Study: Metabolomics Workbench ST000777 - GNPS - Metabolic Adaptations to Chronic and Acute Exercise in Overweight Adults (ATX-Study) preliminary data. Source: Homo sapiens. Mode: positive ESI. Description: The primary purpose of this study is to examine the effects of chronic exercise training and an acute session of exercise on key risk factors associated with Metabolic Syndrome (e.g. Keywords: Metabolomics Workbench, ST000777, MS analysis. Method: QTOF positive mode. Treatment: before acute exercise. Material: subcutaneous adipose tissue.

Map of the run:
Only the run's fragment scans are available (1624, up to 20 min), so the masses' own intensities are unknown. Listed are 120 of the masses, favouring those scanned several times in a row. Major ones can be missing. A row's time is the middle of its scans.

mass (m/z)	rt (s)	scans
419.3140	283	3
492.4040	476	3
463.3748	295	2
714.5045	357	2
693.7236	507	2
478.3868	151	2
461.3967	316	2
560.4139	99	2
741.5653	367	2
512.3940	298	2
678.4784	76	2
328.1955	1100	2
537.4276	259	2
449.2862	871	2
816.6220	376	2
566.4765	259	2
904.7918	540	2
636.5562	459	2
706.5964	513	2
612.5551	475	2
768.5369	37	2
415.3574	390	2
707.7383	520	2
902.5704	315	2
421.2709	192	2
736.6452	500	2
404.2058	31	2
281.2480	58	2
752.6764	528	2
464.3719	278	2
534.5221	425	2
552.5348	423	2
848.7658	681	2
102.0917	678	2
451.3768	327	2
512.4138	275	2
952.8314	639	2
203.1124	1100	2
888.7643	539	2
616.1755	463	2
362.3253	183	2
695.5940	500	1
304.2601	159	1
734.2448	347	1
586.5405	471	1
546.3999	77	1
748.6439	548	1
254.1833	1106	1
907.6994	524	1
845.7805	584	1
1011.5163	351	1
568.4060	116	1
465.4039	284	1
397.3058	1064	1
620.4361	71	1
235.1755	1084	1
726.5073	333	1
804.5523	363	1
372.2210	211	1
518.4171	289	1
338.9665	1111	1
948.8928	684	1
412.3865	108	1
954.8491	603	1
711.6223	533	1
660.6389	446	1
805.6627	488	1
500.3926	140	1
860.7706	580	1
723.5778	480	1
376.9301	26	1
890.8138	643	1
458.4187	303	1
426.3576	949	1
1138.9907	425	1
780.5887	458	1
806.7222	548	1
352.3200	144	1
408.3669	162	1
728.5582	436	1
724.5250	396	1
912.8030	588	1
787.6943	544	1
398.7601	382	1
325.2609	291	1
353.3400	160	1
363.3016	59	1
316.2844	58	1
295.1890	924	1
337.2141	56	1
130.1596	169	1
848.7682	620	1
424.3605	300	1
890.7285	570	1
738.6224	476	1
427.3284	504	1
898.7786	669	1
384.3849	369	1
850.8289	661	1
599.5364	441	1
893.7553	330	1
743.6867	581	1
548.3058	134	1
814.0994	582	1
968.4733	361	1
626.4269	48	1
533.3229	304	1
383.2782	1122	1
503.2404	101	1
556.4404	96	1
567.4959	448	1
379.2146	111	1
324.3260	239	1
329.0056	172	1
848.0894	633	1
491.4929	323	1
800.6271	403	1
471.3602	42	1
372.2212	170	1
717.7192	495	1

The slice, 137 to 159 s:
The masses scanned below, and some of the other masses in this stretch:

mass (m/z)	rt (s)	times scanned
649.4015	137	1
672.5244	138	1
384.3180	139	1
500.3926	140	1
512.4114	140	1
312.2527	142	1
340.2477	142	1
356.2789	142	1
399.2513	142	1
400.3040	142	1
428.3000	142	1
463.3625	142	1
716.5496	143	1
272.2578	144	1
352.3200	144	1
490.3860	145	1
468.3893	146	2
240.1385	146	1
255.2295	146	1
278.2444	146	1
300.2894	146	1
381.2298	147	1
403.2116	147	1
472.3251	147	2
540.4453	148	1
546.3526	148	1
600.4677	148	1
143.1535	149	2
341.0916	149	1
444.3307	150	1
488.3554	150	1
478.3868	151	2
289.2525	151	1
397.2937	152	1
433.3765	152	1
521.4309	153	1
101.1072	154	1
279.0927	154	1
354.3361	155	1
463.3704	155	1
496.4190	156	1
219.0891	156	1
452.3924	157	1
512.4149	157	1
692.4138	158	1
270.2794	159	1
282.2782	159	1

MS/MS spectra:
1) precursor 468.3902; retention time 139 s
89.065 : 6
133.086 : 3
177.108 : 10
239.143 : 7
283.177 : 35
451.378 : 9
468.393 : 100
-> [M+NH4]+ of C24H50O7; a weak lead is Hexaethylene glycol monododecyl ether, CCCCCCCCCCCCOCCOCCOCCOCCOCCOCCO or something close to it.
Peaks: 468.393: C24H54NO7+ (precursor); 283.177: C12H27O7+
Ranked candidates for C24H50O7 [M+NH4]+: Hexaethylene glycol monododecyl ether, CCCCCCCCCCCCOCCOCCOCCOCCOCCOCCO: 26%; CCCCCCCCCCC(C)OCCOCCOCCOCCOCCOCCO (in silico): 4%; CCCCCCCC(CCCC)OCCOCCOCCOCCOCCOCCO: 3%; something else: 67%

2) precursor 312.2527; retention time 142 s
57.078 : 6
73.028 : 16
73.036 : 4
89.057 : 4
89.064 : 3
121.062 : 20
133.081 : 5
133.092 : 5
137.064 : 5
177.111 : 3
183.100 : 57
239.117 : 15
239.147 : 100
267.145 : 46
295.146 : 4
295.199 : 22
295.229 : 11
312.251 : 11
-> The ion is C18H34NO3+.

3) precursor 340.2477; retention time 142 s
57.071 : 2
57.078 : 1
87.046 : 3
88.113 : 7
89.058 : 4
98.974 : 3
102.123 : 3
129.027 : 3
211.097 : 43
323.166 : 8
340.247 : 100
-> Best ion formula, uncertain: C19H34NO4+.
Peaks: 340.247: C19H34NO4+ (precursor); 211.097: C11H15O4+; 88.113: C5H14N+; 87.046: C4H7O2+; 57.071: C4H9+

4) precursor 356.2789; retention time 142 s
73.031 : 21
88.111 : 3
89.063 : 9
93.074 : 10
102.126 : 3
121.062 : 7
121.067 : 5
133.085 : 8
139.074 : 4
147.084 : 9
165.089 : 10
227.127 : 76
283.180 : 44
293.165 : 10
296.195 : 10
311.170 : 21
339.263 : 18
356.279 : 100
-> [M+NH4]+ of C20H34O4; a weak lead is CC(C)(C)CC(C)(C)c1ccc(OCCOCCOCCO)cc1 or something close to it.

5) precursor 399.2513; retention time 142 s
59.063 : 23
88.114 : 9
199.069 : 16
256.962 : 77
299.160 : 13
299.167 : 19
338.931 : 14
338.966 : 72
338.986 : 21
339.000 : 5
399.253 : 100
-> Best ion formula, uncertain: C18H40O7P+. Some main peaks are unassigned, so the spectrum may be mixed.

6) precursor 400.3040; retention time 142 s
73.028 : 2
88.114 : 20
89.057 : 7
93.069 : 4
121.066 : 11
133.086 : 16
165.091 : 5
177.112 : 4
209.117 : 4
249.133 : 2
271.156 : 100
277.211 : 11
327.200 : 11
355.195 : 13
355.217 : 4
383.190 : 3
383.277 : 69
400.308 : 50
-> [M+NH4]+ of C22H38O5; a weak lead is Triton X-45(n=4), CC(C)(C)CC(C)(C)c1ccc(OCCOCCOCCOCCO)cc1 or something close to it.
Peaks: 400.308: C22H42NO5+ (precursor); 383.277: C22H39O5+ (NH3 lost); 271.156: C14H23O5+; 209.117: C12H17O3+; 165.091: C10H13O2+; 121.066: C8H9O+; 93.069: C7H9+
Ranked candidates for C22H38O5 [M+NH4]+: Triton X-45(n=4), CC(C)(C)CC(C)(C)c1ccc(OCCOCCOCCOCCO)cc1: 39%; CCCCCC(C)(C)c1ccc(OCCOCCOCCOCCO)cc1: 3%; something else: 58%

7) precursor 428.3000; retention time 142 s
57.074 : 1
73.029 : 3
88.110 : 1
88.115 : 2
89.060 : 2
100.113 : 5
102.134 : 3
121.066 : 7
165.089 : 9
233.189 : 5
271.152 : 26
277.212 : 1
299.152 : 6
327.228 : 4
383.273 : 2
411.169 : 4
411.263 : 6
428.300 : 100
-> By mass alone: 121.066 C8H9O+, 100.113 C6H14N+, 89.060 C4H9O2+, 73.029 C3H5O2+.

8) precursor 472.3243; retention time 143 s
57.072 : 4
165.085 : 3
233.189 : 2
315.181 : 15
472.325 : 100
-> Ion C25H46NO7+, likely [M+NH4]+ of C25H42O7; structure open. This scan alone may not settle the call.
Peaks: 472.325: C25H46NO7+ (precursor); 315.181: C16H27O6+; 233.189: C16H25O+
Ranked candidates for C25H42O7 [M+NH4]+: CC(C)(C)CC(C)(C)c1ccc(OCCOCCOCCOCCOCCOC=O)cc1 (in silico): 14%; something else: 86%

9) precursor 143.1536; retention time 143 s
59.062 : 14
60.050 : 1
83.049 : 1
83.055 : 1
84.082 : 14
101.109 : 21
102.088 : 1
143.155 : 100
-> Ion C8H19N2+, likely [M+H]+ of C8H18N2; structure open.
Peaks: 143.155: C8H19N2+ (precursor); 101.109: C5H13N2+ (C3H6 lost); 84.082: C5H10N+ (C3H9N lost); 59.062: C2H7N2+ (C6H12 lost)
Ranked candidates for C8H18N2 [M+H]+: N,N'-di(propan-2-yl)ethene-1,2-diamine, CC(C)NC=CNC(C)C: 6%; N,N'-di(propan-2-yl)ethanimidamide, CC(=NC(C)C)NC(C)C: 6%; something else: 88%

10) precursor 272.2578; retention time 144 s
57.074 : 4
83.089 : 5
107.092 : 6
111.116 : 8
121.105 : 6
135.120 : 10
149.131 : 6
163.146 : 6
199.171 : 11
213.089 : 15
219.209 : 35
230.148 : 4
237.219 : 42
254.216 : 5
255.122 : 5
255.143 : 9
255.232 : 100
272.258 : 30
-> Best ion formula, uncertain: C16H34NO2+. This scan alone may not settle the call.
Peaks: 272.258: C16H34NO2+ (precursor); 255.232: C16H31O2+ (NH3 lost); 199.171: C12H23O2+ (C4H11N lost); 111.116: C8H15+

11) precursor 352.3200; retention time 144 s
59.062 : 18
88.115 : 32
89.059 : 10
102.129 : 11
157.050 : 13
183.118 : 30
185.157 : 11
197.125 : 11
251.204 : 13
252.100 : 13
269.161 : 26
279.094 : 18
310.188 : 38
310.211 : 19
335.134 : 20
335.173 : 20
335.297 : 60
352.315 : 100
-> By mass alone: 102.129 C6H16N+, 89.059 C4H9O2+. Commonly read as 89.059 (polyethylene glycol unit), though other structures fit.

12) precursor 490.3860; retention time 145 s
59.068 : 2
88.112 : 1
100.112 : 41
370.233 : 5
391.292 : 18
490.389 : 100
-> Best ion formula, uncertain: C30H52NO4+. This scan alone may not settle the call.
Peaks: 490.389: C30H52NO4+ (precursor); 100.112: C6H14N+

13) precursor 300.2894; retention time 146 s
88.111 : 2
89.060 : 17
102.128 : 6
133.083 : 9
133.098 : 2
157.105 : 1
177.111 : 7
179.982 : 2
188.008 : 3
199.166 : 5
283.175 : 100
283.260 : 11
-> Best ion formula, uncertain: C18H38NO2+. Some main peaks are unassigned, so the spectrum may be mixed.

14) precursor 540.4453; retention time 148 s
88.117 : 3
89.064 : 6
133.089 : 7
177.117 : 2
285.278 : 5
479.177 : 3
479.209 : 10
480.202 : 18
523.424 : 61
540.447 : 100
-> Best ion formula, uncertain: C28H62NO8+. This spectrum alone may not be enough to confirm it.
Peaks: 540.447: C28H62NO8+ (precursor); 523.424: C28H59O8+ (NH3 lost); 285.278: C18H37O2+
Ranked candidates for C28H58O8 [M+NH4]+: Poly THF n7, OCCCCOCCCCOCCCCOCCCCOCCCCOCCCCOCCCCO: 10%; something else: 90%

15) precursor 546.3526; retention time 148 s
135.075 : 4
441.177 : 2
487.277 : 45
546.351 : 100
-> Best ion formula, uncertain: C26H54NNaO7P+.
Peaks: 546.351: C26H54NNaO7P+ (precursor); 487.277: C23H45NaO7P+ (C3H9N lost)

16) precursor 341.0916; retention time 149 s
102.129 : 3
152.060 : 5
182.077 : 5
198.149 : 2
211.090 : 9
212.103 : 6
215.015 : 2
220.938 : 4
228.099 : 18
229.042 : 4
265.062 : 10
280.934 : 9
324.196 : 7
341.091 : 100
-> By mass alone: 102.129 C6H16N+. Ranked ion formulas (unconfirmed): C13H17N4O5S+ 0.09.

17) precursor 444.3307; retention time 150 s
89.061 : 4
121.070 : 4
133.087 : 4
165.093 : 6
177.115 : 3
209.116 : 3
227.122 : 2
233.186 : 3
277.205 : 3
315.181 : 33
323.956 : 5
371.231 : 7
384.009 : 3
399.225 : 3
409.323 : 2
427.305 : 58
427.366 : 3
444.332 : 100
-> [M+NH4]+ of C24H42O6; a weak lead is CC(C)(C)CC(C)(C)c1ccc(OCCOCCOCCOCCOCCO)cc1 or something close to it.
Peaks: 444.332: C24H46NO6+ (precursor); 427.305: C24H43O6+ (NH3 lost); 315.181: C16H27O6+; 165.093: C10H13O2+
Ranked candidates for C24H42O6 [M+NH4]+: CC(C)(C)CC(C)(C)c1ccc(OCCOCCOCCOCCOCCO)cc1: 44%; something else: 56%

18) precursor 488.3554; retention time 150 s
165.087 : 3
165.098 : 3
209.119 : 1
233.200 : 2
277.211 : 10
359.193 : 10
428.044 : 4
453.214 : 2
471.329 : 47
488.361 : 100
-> Best ion formula, uncertain: C26H50NO7+.
Peaks: 488.361: C26H50NO7+ (precursor); 471.329: C26H47O7+ (NH3 lost)
Ranked candidates for C26H46O7 [M+NH4]+: CC(C)(C)CC(C)(C)c1ccc(OCCOCCOCCOCCOCCOCCO)cc1: 37%; something else: 63%

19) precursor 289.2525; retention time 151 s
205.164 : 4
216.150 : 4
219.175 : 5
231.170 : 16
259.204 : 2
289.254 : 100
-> Best ion formula, uncertain: C20H33O+.

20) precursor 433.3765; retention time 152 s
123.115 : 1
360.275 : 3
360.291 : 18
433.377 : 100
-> Best ion formula, uncertain: C27H49N2O2+.
Peaks: 433.377: C27H49N2O2+ (precursor); 360.291: C23H38NO2+ (C4H11N lost)

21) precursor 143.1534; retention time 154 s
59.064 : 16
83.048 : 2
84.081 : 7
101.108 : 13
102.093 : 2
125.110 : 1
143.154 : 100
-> Ion C8H19N2+, likely [M+H]+ of C8H18N2; structure open.
Peaks: 143.154: C8H19N2+ (precursor); 101.108: C5H13N2+ (C3H6 lost); 84.081: C5H10N+ (C3H9N lost)
Ranked candidates for C8H18N2 [M+H]+: N,N'-di(propan-2-yl)ethene-1,2-diamine, CC(C)NC=CNC(C)C: 6%; N,N'-di(propan-2-yl)ethanimidamide, CC(=NC(C)C)NC(C)C: 6%; something else: 88%

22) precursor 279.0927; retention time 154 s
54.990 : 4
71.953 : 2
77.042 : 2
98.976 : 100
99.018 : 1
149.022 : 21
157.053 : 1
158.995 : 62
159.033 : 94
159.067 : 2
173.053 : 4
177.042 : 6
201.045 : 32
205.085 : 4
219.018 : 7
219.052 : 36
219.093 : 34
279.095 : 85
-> Likely metal adduct ion.

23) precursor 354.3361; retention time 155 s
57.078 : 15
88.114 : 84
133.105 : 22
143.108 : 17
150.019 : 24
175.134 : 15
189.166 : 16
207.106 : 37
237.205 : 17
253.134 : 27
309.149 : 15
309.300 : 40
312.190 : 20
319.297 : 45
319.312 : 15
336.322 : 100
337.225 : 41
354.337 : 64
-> Best ion formula, uncertain: C22H44NO2+.

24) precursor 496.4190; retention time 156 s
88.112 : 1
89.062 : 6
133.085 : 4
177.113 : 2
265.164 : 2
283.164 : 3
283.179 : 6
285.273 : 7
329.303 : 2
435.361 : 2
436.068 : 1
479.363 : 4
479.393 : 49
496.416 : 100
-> Losses from the precursor: NH3 to 479.393.

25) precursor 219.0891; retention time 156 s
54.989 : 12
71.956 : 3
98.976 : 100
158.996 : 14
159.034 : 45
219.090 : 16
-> Likely metal adduct ion.

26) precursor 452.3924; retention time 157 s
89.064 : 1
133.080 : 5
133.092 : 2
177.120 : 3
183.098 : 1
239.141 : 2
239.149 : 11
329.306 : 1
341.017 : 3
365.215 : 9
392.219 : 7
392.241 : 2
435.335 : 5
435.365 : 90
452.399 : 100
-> Best ion formula, uncertain: C24H54NO6+. This spectrum alone may not be enough to confirm it.
Peaks: 452.399: C24H54NO6+ (precursor); 435.365: C24H51O6+ (NH3 lost); 239.149: C10H23O6+
Ranked candidates for C24H50O6 [M+NH4]+: CCCCCCCCCCCCCCOCCOCCOCCOCCOCCO: 20%; something else: 80%

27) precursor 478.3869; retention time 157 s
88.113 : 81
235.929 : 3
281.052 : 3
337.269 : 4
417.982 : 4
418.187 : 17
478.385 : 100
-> By mass alone: 88.113 C5H14N+. Ranked ion formulas (unconfirmed): C29H52NO4+ 0.33.

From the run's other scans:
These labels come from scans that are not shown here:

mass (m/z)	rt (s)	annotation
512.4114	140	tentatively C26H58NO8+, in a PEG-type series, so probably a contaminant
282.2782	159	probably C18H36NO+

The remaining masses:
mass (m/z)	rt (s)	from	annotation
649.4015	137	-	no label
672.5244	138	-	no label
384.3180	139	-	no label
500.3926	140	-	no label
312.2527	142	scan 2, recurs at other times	probably C18H34NO3+ (perhaps background, or a peak's tail)
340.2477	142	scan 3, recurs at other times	tentatively C19H34NO4+ (perhaps background, or a peak's tail)
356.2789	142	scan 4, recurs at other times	tentatively CC(C)(C)CC(C)(C)c1ccc(OCCOCCOCCO)cc1 or an isomer, C20H34O4 [M+NH4]+, usually a lab contaminant (perhaps background, or a peak's tail)
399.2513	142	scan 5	tentatively C18H40O7P+ (the spectrum may be mixed)
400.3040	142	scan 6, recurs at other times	tentatively Triton X-45(n=4) or an isomer, C22H38O5 [M+NH4]+, usually a lab contaminant (perhaps background, or a peak's tail)
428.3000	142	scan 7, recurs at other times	no label (perhaps background, or a peak's tail)
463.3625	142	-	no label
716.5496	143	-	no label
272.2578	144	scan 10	tentatively C16H34NO2+
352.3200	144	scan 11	no label
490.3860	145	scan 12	tentatively C30H52NO4+
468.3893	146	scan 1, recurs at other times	tentatively Hexaethylene glycol monododecyl ether or an isomer, C24H50O7 [M+NH4]+, usually a lab contaminant (perhaps background, or a peak's tail)
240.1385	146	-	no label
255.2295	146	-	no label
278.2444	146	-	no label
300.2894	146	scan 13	tentatively C18H38NO2+ (the spectrum may be mixed)
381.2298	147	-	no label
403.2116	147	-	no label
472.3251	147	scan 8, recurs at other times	probably C25H42O7 [M+NH4]+ (perhaps background, or a peak's tail)
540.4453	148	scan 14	tentatively C28H62NO8+
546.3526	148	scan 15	tentatively C26H54NNaO7P+
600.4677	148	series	probably a PEG-type polymer or detergent, in a series 44.026 Da apart in neutral mass
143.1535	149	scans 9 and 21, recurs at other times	probably C8H18N2 [M+H]+ (perhaps background, or a peak's tail)
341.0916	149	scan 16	no label
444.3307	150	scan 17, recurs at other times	tentatively CC(C)(C)CC(C)(C)c1ccc(OCCOCCOCCOCCOCCO)cc1 or an isomer, C24H42O6 [M+NH4]+, usually a lab contaminant (perhaps background, or a peak's tail)
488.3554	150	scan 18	tentatively C26H50NO7+
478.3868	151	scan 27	no label
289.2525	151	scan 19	tentatively C20H33O+
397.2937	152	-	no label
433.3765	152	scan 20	tentatively C27H49N2O2+
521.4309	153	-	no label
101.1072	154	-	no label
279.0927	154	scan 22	probably a metal adduct ion
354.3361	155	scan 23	tentatively C22H44NO2+
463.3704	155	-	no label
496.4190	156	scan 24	no label
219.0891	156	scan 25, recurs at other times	probably a metal adduct ion (perhaps background, or a peak's tail)
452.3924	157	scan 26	tentatively C24H54NO6+
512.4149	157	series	probably a PEG-type polymer or detergent, in a series 44.026 Da apart in neutral mass
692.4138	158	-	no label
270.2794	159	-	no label